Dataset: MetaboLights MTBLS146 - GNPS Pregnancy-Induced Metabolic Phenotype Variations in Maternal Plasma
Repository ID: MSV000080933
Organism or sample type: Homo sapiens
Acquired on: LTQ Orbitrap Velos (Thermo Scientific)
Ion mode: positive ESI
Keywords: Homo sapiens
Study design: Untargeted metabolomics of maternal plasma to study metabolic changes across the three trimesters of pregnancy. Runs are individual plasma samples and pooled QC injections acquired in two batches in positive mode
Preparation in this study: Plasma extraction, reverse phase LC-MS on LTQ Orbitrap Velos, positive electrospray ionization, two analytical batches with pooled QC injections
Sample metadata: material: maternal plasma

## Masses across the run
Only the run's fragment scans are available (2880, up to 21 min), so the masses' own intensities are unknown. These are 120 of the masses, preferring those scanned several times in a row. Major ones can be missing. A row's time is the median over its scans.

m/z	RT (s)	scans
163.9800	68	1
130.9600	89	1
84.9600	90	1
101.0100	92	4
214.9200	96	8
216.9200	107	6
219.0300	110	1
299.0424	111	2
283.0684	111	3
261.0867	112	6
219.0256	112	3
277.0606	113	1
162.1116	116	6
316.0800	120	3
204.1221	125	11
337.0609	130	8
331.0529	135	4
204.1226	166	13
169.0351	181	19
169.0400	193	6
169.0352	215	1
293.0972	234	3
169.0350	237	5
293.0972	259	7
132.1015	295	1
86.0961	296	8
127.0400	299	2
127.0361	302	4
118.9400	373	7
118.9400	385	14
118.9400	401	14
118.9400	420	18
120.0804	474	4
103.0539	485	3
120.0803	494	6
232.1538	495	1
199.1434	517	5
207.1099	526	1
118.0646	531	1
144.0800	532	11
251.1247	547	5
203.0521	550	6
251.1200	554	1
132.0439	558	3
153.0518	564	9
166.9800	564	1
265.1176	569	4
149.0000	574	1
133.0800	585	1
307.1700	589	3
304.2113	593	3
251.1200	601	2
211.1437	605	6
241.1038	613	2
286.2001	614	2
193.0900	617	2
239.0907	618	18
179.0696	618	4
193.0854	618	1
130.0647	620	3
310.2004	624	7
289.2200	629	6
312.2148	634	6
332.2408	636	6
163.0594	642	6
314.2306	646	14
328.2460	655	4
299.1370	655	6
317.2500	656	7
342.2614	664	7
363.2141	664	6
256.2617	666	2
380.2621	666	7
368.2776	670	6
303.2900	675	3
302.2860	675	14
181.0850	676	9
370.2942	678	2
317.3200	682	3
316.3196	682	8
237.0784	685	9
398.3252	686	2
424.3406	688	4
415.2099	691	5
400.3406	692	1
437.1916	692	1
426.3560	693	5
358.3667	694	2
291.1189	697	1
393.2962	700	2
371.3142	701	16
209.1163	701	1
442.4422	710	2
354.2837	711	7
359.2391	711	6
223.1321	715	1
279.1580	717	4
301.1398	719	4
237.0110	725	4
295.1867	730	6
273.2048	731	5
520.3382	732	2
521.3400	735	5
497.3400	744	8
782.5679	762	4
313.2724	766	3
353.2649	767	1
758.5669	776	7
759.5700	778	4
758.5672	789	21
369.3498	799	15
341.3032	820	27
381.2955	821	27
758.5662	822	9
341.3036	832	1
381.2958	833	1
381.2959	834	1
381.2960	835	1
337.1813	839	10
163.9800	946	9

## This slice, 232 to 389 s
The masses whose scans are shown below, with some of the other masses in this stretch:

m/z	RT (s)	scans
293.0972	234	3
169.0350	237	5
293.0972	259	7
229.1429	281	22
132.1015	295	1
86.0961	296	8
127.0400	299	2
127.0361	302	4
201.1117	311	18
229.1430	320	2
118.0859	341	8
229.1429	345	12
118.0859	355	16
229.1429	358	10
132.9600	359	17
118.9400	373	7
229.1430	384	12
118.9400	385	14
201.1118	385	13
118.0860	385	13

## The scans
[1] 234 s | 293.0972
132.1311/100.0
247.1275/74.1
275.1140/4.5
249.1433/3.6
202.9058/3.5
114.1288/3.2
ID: Best ion formula, uncertain: C10H17N2O8+. Another ion of the same compound would help confirm this. Much of the strong signal is not assigned to this ion.

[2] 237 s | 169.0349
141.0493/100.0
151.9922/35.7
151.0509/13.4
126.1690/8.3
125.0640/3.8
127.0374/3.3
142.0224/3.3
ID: The ion is C5H5N4O3+. This scan alone may not settle the call. Much of the strong signal is not assigned to this ion.

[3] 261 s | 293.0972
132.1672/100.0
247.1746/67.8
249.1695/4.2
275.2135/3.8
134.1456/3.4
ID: Best ion formula, uncertain: C10H17N2O8+. Another ion of the same compound would help confirm this. Much of the strong signal is not assigned to this ion.

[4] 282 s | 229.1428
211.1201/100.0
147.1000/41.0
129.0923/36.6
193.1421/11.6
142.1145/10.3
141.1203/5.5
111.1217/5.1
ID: Best ion formula, uncertain: C12H21O4+. This scan alone may not settle the call. Much of the strong signal is not assigned to this ion.

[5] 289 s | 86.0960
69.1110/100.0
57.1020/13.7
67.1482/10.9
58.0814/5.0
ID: Best ion formula, uncertain: C5H12N+. This scan alone may not settle the call. Much of the strong signal is not assigned to this ion.

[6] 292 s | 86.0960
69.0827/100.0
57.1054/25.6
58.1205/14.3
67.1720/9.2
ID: Best ion formula, uncertain: C5H12N+. This scan alone may not settle the call. Much of the strong signal is not assigned to this ion.

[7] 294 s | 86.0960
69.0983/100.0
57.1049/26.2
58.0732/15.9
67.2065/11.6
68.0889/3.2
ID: Best ion formula, uncertain: C5H12N+. This scan alone may not settle the call. Much of the strong signal is not assigned to this ion.

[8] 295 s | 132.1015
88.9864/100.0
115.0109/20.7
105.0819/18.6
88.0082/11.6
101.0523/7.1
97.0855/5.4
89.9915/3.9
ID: Best ion formula, uncertain: C6H14NO2+. This scan alone may not settle the call. Much of the strong signal is not assigned to this ion.

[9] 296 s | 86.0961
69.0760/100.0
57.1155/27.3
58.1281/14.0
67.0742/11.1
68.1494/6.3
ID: Best ion formula, uncertain: C5H12N+. This scan alone may not settle the call. Much of the strong signal is not assigned to this ion.

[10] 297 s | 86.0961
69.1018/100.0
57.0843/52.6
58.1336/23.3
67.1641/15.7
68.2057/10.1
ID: Best ion formula, uncertain: C5H12N+. This scan alone may not settle the call. Much of the strong signal is not assigned to this ion.

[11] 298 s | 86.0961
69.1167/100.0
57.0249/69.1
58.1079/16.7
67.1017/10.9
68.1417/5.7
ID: Best ion formula, uncertain: C5H12N+. This scan alone may not settle the call. Much of the strong signal is not assigned to this ion.

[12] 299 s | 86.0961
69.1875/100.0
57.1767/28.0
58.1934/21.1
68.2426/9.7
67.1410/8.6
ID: Best ion formula, uncertain: C5H12N+. This scan alone may not settle the call. Much of the strong signal is not assigned to this ion.

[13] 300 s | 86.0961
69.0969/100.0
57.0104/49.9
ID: Best ion formula, uncertain: C5H12N+. This scan alone may not settle the call. Much of the strong signal is not assigned to this ion.

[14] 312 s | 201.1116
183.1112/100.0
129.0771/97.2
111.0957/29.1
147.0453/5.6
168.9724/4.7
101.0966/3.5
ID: Best ion formula, uncertain: C10H17O4+. This scan alone may not settle the call. Much of the strong signal is not assigned to this ion.

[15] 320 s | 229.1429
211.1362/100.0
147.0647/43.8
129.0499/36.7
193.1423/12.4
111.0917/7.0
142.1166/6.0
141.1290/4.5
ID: Best ion formula, uncertain: C12H21O4+. This scan alone may not settle the call.

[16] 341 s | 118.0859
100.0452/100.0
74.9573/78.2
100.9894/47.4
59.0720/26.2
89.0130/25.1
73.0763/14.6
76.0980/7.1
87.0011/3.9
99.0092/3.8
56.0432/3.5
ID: Best ion formula, uncertain: C5H12NO2+. This scan alone may not settle the call. Much of the strong signal is not assigned to this ion.

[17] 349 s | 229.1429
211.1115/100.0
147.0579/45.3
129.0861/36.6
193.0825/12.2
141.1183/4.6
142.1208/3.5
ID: Best ion formula, uncertain: C12H21O4+. This scan alone may not settle the call. Much of the strong signal is not assigned to this ion.

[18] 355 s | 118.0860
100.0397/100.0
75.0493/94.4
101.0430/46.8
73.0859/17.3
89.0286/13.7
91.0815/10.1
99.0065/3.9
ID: Best ion formula, uncertain: C5H12NO2+. Much of the strong signal is not assigned to this ion.

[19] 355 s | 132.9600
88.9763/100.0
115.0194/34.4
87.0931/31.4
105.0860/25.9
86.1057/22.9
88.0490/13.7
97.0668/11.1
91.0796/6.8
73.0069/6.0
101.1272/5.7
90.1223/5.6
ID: Reads as inorganic or metal-containing ion. This scan alone may not settle the call. (p = 0.78)

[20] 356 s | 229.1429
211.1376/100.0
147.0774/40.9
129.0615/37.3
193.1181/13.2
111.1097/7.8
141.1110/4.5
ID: Best ion formula, uncertain: C12H21O4+. This scan alone may not settle the call. Much of the strong signal is not assigned to this ion.

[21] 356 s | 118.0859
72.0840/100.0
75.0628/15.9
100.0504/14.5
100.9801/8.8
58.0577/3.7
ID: Best ion formula, uncertain: C5H12NO2+.

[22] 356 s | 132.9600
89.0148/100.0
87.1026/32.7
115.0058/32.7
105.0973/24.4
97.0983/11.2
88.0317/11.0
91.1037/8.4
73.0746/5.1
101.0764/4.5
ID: Reads as inorganic or metal-containing ion. This scan alone may not settle the call. (p = 0.78)

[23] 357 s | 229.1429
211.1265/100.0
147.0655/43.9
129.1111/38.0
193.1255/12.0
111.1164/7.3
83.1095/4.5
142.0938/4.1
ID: Best ion formula, uncertain: C12H21O4+. This scan alone may not settle the call. Much of the strong signal is not assigned to this ion.

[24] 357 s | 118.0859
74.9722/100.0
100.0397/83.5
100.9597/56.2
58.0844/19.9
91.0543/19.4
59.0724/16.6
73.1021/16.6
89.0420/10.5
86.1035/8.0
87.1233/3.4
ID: Best ion formula, uncertain: C5H12NO2+. This scan alone may not settle the call. Much of the strong signal is not assigned to this ion.

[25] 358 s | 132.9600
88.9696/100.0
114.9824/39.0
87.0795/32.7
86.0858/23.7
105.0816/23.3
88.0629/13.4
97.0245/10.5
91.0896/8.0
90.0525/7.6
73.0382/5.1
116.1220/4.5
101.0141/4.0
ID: Reads as inorganic or metal-containing ion. (p = 0.80)

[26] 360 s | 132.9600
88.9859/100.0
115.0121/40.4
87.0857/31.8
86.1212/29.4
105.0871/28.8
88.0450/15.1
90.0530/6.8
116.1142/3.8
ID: Reads as inorganic or metal-containing ion. This scan alone may not settle the call. (p = 0.78)

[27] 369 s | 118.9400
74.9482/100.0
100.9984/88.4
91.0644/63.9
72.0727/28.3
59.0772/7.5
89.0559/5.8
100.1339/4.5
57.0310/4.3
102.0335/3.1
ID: Reads as inorganic or metal-containing ion. This scan alone may not settle the call. (p = 0.78)

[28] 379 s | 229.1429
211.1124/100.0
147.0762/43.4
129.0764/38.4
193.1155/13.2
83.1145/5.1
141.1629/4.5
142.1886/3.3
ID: Best ion formula, uncertain: C12H21O4+. This scan alone may not settle the call. Much of the strong signal is not assigned to this ion.

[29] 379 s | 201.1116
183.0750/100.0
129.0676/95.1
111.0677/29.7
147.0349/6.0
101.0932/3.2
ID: Best ion formula, uncertain: C10H17O4+. This scan alone may not settle the call. Much of the strong signal is not assigned to this ion.

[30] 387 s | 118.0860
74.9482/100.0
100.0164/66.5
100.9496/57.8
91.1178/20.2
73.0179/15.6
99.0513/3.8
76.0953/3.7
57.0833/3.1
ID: Best ion formula, uncertain: C5H12NO2+. Much of the strong signal is not assigned to this ion.

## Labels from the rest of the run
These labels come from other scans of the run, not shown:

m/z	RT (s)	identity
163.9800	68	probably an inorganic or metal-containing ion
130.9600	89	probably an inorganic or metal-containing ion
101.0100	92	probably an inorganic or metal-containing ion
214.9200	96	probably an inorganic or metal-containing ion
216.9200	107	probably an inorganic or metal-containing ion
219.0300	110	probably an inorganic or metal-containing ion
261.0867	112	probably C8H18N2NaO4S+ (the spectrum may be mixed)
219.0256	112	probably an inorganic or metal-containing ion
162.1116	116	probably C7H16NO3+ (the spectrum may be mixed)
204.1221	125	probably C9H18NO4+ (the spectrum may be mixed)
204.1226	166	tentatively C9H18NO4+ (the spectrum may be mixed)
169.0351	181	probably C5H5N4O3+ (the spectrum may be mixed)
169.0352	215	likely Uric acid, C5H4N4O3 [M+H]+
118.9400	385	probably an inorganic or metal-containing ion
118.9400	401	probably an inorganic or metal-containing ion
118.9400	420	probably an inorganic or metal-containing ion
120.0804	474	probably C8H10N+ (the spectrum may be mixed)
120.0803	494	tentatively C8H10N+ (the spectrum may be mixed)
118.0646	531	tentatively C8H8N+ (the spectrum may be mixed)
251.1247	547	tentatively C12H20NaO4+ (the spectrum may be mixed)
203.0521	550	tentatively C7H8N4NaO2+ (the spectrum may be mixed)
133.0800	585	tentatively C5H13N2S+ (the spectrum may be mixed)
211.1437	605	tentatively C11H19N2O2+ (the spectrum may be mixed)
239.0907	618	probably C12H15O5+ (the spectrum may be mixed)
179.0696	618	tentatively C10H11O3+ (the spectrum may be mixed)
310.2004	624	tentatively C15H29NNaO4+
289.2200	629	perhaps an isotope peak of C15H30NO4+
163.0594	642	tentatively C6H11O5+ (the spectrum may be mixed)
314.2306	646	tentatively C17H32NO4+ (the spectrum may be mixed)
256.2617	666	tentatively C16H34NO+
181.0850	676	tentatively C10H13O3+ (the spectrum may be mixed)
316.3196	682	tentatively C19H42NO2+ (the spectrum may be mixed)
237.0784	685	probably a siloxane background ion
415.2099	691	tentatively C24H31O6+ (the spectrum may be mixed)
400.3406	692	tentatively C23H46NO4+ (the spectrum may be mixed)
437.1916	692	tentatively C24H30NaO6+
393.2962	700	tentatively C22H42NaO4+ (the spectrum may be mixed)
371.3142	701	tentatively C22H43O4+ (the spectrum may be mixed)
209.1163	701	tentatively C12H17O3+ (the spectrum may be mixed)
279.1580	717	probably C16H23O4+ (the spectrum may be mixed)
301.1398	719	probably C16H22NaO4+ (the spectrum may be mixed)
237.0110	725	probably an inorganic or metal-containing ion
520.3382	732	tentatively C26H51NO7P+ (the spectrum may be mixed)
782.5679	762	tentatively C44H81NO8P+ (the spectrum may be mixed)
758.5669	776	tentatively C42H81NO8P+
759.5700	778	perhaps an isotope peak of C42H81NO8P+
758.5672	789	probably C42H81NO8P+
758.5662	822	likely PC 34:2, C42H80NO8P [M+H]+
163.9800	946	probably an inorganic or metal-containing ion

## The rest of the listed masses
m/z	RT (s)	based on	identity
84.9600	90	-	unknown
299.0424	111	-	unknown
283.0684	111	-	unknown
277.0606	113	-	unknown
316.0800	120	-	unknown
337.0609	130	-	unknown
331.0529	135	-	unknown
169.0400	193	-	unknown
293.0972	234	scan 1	tentatively C10H17N2O8+ (the spectrum may be mixed)
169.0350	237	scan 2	probably C5H5N4O3+ (the spectrum may be mixed)
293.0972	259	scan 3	tentatively C10H17N2O8+ (the spectrum may be mixed)
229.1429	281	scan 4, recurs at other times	tentatively C12H21O4+ (the spectrum may be mixed) (perhaps background, or a peak's tail)
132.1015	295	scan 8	tentatively C6H14NO2+ (the spectrum may be mixed)
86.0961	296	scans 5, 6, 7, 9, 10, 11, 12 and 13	tentatively C5H12N+ (the spectrum may be mixed)
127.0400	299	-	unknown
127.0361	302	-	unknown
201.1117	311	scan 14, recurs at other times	tentatively C10H17O4+ (the spectrum may be mixed) (perhaps background, or a peak's tail)
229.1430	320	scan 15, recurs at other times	tentatively C12H21O4+ (perhaps background, or a peak's tail)
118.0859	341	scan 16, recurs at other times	tentatively C5H12NO2+ (the spectrum may be mixed) (perhaps background, or a peak's tail)
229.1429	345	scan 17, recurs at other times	tentatively C12H21O4+ (the spectrum may be mixed) (perhaps background, or a peak's tail)
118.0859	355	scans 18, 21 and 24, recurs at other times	tentatively C5H12NO2+ (the spectrum may be mixed) (perhaps background, or a peak's tail)
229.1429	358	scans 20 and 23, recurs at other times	tentatively C12H21O4+ (the spectrum may be mixed) (perhaps background, or a peak's tail)
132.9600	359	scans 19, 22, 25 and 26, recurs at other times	probably an inorganic or metal-containing ion (perhaps background, or a peak's tail)
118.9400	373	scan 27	probably an inorganic or metal-containing ion
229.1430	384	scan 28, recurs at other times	tentatively C12H21O4+ (the spectrum may be mixed) (perhaps background, or a peak's tail)
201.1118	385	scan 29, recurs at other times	tentatively C10H17O4+ (the spectrum may be mixed) (perhaps background, or a peak's tail)
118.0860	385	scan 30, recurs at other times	tentatively C5H12NO2+ (the spectrum may be mixed) (perhaps background, or a peak's tail)
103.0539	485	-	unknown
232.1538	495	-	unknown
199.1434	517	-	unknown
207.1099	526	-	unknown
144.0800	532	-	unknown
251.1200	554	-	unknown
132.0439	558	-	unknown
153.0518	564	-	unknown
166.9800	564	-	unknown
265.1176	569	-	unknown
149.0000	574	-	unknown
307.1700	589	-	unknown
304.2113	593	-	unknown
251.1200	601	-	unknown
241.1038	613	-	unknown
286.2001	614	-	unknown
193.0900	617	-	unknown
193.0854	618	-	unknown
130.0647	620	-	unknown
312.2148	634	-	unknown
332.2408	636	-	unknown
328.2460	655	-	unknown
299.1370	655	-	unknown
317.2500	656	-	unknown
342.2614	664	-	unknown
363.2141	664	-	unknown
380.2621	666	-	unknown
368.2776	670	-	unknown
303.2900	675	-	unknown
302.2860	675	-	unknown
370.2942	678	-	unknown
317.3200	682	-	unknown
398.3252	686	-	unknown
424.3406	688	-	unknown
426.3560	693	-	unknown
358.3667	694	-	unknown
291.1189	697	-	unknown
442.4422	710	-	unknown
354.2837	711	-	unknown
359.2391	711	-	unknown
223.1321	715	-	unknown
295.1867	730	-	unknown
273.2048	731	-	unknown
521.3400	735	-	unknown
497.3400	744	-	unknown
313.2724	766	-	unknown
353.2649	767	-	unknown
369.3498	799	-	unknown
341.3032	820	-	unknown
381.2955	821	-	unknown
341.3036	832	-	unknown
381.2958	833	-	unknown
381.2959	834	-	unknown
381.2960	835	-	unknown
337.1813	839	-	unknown